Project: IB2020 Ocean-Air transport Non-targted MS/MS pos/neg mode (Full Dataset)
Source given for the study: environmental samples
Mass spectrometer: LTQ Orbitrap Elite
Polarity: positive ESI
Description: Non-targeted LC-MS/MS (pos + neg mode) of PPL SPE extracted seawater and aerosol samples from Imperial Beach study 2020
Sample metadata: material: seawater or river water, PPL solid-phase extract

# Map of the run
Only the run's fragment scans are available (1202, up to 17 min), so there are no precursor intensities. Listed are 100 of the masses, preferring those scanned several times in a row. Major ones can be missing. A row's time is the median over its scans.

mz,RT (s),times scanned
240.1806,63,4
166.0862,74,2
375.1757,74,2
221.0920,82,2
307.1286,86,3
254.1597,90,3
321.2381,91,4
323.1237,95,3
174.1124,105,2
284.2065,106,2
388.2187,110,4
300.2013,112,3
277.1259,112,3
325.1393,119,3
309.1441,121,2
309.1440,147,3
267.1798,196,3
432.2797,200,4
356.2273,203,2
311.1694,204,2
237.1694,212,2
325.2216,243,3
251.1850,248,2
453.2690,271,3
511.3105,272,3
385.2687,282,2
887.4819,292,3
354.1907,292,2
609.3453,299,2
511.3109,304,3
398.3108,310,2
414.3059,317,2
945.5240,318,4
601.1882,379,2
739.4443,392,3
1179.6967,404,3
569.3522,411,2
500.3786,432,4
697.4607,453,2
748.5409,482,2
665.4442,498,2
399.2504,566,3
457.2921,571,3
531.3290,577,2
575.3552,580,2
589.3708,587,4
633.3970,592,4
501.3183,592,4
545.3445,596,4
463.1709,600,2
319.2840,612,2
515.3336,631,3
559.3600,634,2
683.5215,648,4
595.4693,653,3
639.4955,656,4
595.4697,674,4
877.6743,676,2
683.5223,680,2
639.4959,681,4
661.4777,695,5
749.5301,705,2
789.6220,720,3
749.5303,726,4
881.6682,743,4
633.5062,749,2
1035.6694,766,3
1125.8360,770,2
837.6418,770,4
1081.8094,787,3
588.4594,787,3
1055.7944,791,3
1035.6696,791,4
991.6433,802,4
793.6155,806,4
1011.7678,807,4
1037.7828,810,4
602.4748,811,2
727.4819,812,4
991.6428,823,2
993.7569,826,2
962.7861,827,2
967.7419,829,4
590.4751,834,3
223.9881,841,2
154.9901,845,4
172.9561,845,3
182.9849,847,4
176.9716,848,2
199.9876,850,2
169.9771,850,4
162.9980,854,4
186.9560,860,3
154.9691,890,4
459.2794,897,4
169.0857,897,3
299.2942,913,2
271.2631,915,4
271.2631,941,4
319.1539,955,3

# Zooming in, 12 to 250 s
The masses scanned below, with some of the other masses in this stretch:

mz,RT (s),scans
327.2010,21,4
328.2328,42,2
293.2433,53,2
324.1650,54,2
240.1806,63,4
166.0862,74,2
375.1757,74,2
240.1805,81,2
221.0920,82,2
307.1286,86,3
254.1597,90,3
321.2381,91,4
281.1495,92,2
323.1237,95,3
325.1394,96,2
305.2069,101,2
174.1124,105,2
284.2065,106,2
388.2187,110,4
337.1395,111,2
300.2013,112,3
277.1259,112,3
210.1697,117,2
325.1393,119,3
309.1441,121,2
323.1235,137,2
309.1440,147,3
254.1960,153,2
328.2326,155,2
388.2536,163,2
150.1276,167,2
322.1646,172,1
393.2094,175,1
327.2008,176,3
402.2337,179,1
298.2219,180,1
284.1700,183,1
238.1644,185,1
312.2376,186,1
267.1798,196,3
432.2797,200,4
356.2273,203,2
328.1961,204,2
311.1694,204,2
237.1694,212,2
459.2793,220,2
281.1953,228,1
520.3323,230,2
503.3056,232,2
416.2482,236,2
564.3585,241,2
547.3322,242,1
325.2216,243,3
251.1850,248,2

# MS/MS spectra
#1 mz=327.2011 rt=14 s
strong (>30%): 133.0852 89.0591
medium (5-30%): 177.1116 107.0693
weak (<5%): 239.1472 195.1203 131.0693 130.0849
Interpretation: [M+H]+ of C14H30O8: heptaethylene glycol, OCCOCCOCCOCCOCCOCCOCCO, or an isomer much like it.
Assigned peaks:
  177.1116 C8H17O4+ (loss of C6H14O4)
  133.0852 C6H13O3+ (loss of C8H18O5)
  107.0693 C4H11O3+
  89.0591 C4H9O2+
Structure candidates for C14H30O8 [M+H]+, most likely first:
  heptaethylene glycol, OCCOCCOCCOCCOCCOCCOCCO (48%)
  something else (52%)

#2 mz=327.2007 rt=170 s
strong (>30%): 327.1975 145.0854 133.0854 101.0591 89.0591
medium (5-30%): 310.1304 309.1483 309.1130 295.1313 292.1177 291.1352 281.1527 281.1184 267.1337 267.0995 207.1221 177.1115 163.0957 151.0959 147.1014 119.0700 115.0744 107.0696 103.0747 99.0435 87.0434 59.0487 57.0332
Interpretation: Ranked ion formulas (unconfirmed): C14H31O8+ 0.79. The first would be C14H30O8 as [M+H]+. Under C14H31O8+: assigned product ions: 207.1221 C9H19O5+, 177.1115 C8H17O4+, 163.0957 C7H15O4+, 151.0959 C6H15O4+, 147.1014 C7H15O3+, 145.0854 C7H13O3+, 133.0854 C6H13O3+, 119.0700 C5H11O3+, 115.0744 C6H11O2+, 107.0696 C4H11O3+, 103.0747 C5H11O2+, 101.0591 C5H9O2+, 99.0435 C5H7O2+, 89.0591 C4H9O2+, 87.0434 C4H7O2+, 59.0487 C3H7O+, 57.0332 C3H5O+. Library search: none.

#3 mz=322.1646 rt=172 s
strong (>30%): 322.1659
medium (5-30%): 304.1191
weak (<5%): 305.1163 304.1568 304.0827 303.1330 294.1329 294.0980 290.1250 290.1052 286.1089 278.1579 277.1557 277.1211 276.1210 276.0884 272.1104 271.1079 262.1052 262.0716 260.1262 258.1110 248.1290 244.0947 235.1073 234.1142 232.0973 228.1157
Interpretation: Mass differences fit C2H4 to 294.1329, C2H6O to 276.1210. Formula: undetermined. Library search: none.

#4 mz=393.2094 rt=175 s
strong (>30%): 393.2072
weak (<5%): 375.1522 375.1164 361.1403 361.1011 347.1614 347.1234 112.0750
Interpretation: Tentative composition C16H34NaO9+. Another ion of the same compound would help confirm this.

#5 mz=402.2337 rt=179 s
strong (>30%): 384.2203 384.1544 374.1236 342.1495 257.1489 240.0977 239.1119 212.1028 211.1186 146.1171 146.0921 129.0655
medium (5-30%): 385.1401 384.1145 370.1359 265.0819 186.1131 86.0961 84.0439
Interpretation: Ion C17H32N5O6+, likely [M+H]+ of C17H31N5O6; structure open.
Assigned peaks:
  257.1489 C12H21N2O4+ (loss of C5H11N3O2)
  239.1119 C10H15N4O3+ (loss of C7H17NO3)
  212.1028 C9H14N3O3+ (loss of C8H18N2O3)
  211.1186 C9H15N4O2+ (loss of C8H17NO4)
  146.1171 C7H16NO2+
  146.0921 C5H12N3O2+
  129.0655 C5H9N2O2+
  86.0961 C5H12N+
  84.0439 C4H6NO+
Structure candidates for C17H31N5O6 [M+H]+, most likely first:
  COC(=O)C(CC(C)C)NC(=O)C(CCC(N)=O)NC(=O)C(N)CCC(N)=O (in silico) (7%)
  CCC(C)C(NC(=O)C(CCC(N)=O)NC(=O)C(N)CCC(N)=O)C(=O)OC (in silico) (5%)
  something else (88%)

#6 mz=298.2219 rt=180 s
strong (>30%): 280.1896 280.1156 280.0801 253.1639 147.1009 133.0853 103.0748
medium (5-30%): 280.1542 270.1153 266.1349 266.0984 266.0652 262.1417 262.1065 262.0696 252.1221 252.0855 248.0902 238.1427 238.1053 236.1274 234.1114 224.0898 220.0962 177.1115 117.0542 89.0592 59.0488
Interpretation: Ion C13H32NO6+, likely [M+NH4]+ of C13H28O6; structure open.

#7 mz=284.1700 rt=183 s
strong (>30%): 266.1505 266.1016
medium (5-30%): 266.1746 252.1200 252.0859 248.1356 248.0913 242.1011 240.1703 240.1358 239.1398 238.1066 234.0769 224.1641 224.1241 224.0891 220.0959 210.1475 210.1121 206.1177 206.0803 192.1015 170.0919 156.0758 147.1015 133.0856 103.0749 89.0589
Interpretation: Composition C11H26NO7+; not identified further. This scan alone may not settle the call.

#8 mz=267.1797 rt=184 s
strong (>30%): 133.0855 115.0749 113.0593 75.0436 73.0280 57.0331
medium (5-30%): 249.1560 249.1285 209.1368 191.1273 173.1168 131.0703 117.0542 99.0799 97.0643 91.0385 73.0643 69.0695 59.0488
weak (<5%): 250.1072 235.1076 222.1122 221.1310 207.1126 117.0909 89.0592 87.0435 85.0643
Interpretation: Ion C12H27O6+, likely [M+H]+ of C12H26O6; structure open.
Assigned peaks:
  209.1368 C9H21O5+ (loss of C3H6O)
  191.1273 C9H19O4+ (loss of C3H8O2)
  173.1168 C9H17O3+
  133.0855 C6H13O3+ (loss of C6H14O3)
  131.0703 C6H11O3+
  117.0542 C5H9O3+
  115.0749 C6H11O2+
  113.0593 C6H9O2+
  99.0799 C6H11O+
  97.0643 C6H9O+
  91.0385 C3H7O3+ (loss of C9H20O3)
  85.0643 C5H9O+
  75.0436 C3H7O2+ (loss of C9H20O4)
  73.0643 C4H9O+ (loss of C8H18O5)
  73.0280 C3H5O2+
  69.0695 C5H9+
  59.0488 C3H7O+
  57.0331 C3H5O+
Structure candidates for C12H26O6 [M+H]+, most likely first:
  1-[2,3-bis(2-hydroxypropoxy)propoxy]propan-2-ol, CC(O)COCC(COCC(C)O)OCC(C)O (17%)
  CC(O)COCC(O)COCC(C)OCC(C)O (in silico) (7%)
  3-[2,3-bis(3-hydroxypropoxy)propoxy]propan-1-ol, OCCCOCC(COCCCO)OCCCO (4%)
  2-[2,3-bis(2-hydroxypropoxy)propoxy]propan-1-ol, CC(O)COCC(COC(C)CO)OCC(C)O (4%)
  something else (68%)

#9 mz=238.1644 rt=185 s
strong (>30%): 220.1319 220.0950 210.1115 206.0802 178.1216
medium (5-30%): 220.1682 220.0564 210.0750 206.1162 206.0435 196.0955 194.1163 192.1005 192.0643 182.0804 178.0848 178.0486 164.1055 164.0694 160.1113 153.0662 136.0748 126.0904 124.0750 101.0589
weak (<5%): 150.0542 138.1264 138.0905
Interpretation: Formula: undetermined. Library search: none.

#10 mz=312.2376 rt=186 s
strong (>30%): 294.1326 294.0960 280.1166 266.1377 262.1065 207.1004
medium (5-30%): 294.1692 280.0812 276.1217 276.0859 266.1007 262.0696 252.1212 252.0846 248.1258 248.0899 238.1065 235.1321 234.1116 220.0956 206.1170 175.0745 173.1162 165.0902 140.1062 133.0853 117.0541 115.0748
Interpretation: Formula: undetermined. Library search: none.

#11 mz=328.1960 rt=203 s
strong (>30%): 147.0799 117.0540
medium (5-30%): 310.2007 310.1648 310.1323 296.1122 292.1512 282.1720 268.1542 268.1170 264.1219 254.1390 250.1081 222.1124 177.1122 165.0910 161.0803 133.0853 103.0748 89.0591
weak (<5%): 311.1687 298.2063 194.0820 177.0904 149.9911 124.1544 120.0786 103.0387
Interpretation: Composition C13H30NO8+; not identified further. Another ion of the same compound would help confirm this.
Assigned peaks:
  177.1122 C8H17O4+ (loss of C5H13NO4)
  177.0904 C11H13O2+
  165.0910 C10H13O2+
  161.0803 C7H13O4+
  147.0799 C10H11O+
  133.0853 C6H13O3+ (loss of C7H17NO5)
  117.0540 C5H9O3+
  103.0748 C5H11O2+
  89.0591 C4H9O2+

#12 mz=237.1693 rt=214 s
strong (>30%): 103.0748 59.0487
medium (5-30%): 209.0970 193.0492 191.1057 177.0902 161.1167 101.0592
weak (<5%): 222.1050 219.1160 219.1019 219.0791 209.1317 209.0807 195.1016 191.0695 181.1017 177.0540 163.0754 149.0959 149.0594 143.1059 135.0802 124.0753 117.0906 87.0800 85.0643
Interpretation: Ion C11H25O5+, likely [M+H]+ of C11H24O5; structure open.
Assigned peaks:
  161.1167 C8H17O3+ (loss of C3H8O2)
  103.0748 C5H11O2+ (loss of C6H14O3)
  101.0592 C5H9O2+
  59.0487 C3H7O+ (loss of C8H18O4)

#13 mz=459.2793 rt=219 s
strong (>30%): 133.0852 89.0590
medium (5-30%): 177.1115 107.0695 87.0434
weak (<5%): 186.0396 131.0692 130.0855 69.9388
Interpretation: Likely decaethylene glycol, OCCOCCOCCOCCOCCOCCOCCOCCOCCOCCO (C20H42O11, [M+H]+).
Assigned peaks:
  177.1115 C8H17O4+ (*CCOCCOCCOCCO)
  133.0852 C6H13O3+ (*CCOCCOCCO)
  107.0695 C4H11O3+ (*OCCOCCO)
  89.0590 C4H9O2+ (*CCOCCO)
  87.0434 C4H7O2+
Structure candidates for C20H42O11 [M+H]+, most likely first:
  decaethylene glycol, OCCOCCOCCOCCOCCOCCOCCOCCOCCOCCO (71%)
  something else (29%)

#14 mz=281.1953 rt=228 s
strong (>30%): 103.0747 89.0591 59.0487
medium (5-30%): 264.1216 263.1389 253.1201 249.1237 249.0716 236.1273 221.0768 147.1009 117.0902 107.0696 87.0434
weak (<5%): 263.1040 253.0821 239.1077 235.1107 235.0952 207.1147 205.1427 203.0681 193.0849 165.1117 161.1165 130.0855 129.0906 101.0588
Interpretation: Ion C13H29O6+, likely [M+H]+ of C13H28O6; structure open.
Assigned peaks:
  165.1117 C7H17O4+ (loss of C6H12O2)
  161.1165 C8H17O3+ (loss of C5H12O3)
  147.1009 C7H15O3+ (loss of C6H14O3)
  129.0906 C7H13O2+
  117.0902 C6H13O2+ (loss of C7H16O4)
  107.0696 C4H11O3+ (loss of C9H18O3)
  103.0747 C5H11O2+ (loss of C8H18O4)
  89.0591 C4H9O2+ (loss of C9H20O4)
  87.0434 C4H7O2+
  59.0487 C3H7O+

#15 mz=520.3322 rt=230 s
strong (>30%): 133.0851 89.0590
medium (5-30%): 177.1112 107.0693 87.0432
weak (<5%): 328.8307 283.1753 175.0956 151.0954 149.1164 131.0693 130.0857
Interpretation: Formula C22H46O12, ion [M+NH4]+. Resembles undecaethylene glycol (C(COCCOCCOCCOCCOCCOCCO)OCCOCCOCCOCCO) but not peak for peak; possibly an isomer.
Assigned peaks:
  177.1112 C8H17O4+
  175.0956 C8H15O4+
  133.0851 C6H13O3+
  131.0693 C6H11O3+
  89.0590 C4H9O2+
  87.0432 C4H7O2+

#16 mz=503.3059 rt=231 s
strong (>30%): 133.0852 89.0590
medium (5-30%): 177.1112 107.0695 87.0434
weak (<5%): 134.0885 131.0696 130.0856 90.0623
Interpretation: Appears at about the same time as scan 15, and together they fit one molecule, C22H46O12, as [M+NH4]+ there and [M+H]+ here. Neutral formula C22H46O12 ([M+H]+); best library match undecaethylene glycol, SMILES OCCOCCOCCOCCOCCOCCOCCOCCOCCOCCOCCO. No standard was run, so an isomer is possible.
Assigned peaks:
  177.1112 C8H17O4+ (*CCOCCOCCOCCO)
  133.0852 C6H13O3+ (*CCOCCOCCO)
  131.0696 C6H11O3+
  107.0695 C4H11O3+ (*OCCOCCO)
  89.0590 C4H9O2+ (*CCOCCO)
  87.0434 C4H7O2+

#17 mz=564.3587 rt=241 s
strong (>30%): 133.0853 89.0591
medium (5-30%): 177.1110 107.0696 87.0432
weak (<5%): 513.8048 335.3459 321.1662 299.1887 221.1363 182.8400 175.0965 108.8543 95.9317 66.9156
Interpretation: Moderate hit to dodecaethylene glycol, OCCOCCOCCOCCOCCOCCOCCOCCOCCOCCOCCOCCO; C24H50O13 as [M+NH4]+. The formula is firmer than the structure.
Assigned peaks:
  177.1110 C8H17O4+
  175.0965 C8H15O4+
  133.0853 C6H13O3+
  89.0591 C4H9O2+
  87.0432 C4H7O2+

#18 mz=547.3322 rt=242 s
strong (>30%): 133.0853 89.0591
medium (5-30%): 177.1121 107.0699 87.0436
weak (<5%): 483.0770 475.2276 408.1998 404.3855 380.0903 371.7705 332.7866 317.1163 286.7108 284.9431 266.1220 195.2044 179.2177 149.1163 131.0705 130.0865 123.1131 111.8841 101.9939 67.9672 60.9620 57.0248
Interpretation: Appears at about the same time as scan 17, and the two masses fit one molecule, C24H50O13, as [M+NH4]+ there and [M+H]+ here. Likely dodecaethylene glycol, OCCOCCOCCOCCOCCOCCOCCOCCOCCOCCOCCOCCO (C24H50O13, [M+H]+).
Assigned peaks:
  177.1121 C8H17O4+ (*CCOCCOCCOCCO)
  149.1163 C7H17O3+
  133.0853 C6H13O3+ (*CCOCCOCCO)
  107.0699 C4H11O3+ (*OCCOCCO)
  89.0591 C4H9O2+ (*CCOCCO)
  87.0436 C4H7O2+
Structure candidates for C24H50O13 [M+H]+, most likely first:
  dodecaethylene glycol, OCCOCCOCCOCCOCCOCCOCCOCCOCCOCCOCCOCCO (82%)
  something else (18%)

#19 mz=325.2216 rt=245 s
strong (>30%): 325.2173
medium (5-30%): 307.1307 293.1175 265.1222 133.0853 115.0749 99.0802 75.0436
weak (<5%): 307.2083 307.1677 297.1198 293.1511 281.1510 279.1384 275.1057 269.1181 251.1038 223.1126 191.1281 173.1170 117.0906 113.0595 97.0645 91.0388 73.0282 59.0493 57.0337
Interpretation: Low-mass fragments fit 133.0853 C6H13O3+, 117.0906 C6H13O2+, 115.0749 C6H11O2+, 113.0595 C6H9O2+, 99.0802 C6H11O+, 97.0645 C6H9O+, 91.0388 C3H7O3+, 75.0436 C3H7O2+, 73.0282 C3H5O2+, 59.0493 C3H7O+. Often a marker: 133.0853 (polyethylene glycol unit); isomers are possible. Formula: undetermined. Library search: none.

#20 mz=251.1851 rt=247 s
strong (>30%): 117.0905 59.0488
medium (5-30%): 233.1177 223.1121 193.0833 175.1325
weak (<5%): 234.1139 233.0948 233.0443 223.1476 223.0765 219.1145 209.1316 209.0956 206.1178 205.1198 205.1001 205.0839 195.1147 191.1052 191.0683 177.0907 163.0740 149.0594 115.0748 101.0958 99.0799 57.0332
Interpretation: Ion C12H27O5+, likely [M+H]+ of C12H26O5; structure open.
Assigned peaks:
  175.1325 C9H19O3+ (loss of C3H8O2)
  117.0905 C6H13O2+ (loss of C6H14O3)
  59.0488 C3H7O+ (loss of C9H20O4)
  57.0332 C3H5O+
Structure candidates for C12H26O5 [M+H]+, most likely first:
  Tetrapropylene glycol, CC(O)COC(C)COC(C)COC(C)CO (26%)
  CC(O)COCC(C)OC(C)COCC(C)O (11%)
  something else (63%)

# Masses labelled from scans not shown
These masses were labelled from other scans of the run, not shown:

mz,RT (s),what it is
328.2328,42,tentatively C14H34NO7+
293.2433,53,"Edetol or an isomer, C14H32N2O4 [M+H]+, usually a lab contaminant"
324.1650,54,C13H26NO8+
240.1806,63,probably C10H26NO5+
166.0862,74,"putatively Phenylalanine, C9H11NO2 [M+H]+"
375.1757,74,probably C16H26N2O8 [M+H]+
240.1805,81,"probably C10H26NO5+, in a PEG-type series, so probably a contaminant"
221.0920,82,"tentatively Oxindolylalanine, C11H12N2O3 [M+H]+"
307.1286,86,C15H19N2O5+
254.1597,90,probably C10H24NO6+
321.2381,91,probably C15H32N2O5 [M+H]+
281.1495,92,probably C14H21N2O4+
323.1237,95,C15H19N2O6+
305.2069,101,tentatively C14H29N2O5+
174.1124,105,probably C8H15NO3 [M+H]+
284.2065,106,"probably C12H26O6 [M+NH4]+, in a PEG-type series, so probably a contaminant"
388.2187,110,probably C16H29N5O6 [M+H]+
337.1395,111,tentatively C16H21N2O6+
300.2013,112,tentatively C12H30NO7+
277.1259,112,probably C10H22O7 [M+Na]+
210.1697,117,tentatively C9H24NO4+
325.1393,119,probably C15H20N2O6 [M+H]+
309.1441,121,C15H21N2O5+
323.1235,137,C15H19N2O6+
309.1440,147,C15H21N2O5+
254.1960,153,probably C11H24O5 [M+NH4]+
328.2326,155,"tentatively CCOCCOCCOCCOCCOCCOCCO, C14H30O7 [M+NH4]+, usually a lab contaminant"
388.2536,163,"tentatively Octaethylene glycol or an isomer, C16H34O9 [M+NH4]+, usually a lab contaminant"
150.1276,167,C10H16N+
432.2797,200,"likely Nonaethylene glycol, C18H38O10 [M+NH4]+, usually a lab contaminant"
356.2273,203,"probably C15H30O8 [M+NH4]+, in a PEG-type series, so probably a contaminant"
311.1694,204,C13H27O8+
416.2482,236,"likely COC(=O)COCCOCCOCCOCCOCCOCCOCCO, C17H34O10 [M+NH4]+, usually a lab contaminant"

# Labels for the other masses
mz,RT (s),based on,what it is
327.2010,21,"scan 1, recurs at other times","heptaethylene glycol or an isomer, C14H30O8 [M+H]+, usually a lab contaminant (perhaps background, or a peak's tail)"
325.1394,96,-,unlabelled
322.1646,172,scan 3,unlabelled
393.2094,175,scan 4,tentatively C16H34NaO9+
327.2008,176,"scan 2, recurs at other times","unlabelled (perhaps background, or a peak's tail)"
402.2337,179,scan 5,probably C17H31N5O6 [M+H]+
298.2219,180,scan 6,probably C13H28O6 [M+NH4]+
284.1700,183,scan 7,probably C11H26NO7+
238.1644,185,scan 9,unlabelled
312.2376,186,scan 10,unlabelled
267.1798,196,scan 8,probably C12H26O6 [M+H]+
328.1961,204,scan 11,probably C13H30NO8+
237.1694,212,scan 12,probably C11H24O5 [M+H]+
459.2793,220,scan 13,"likely decaethylene glycol, C20H42O11 [M+H]+, usually a lab contaminant"
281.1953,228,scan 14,probably C13H28O6 [M+H]+
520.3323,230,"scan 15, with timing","probably [M+NH4]+ of the molecule that gives 503.3056 (putatively undecaethylene glycol), usually a lab contaminant"
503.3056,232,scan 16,"putatively undecaethylene glycol, C22H46O12 [M+H]+, usually a lab contaminant"
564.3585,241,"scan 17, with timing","probably [M+NH4]+ of the molecule that gives 547.3322 (likely dodecaethylene glycol), usually a lab contaminant"
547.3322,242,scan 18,"likely dodecaethylene glycol, C24H50O13 [M+H]+, usually a lab contaminant"
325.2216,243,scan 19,unlabelled
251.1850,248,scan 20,probably C12H26O5 [M+H]+

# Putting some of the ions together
- At 232 s, 2 masses probably come from one molecule, putatively undecaethylene glycol (C22H46O12), usually a lab contaminant: 503.3056 [M+H]+ and 520.3323 [M+NH4]+.
- At 242 s, 2 masses probably come from one molecule, likely dodecaethylene glycol (C24H50O13), usually a lab contaminant: 547.3322 [M+H]+ and 564.3585 [M+NH4]+.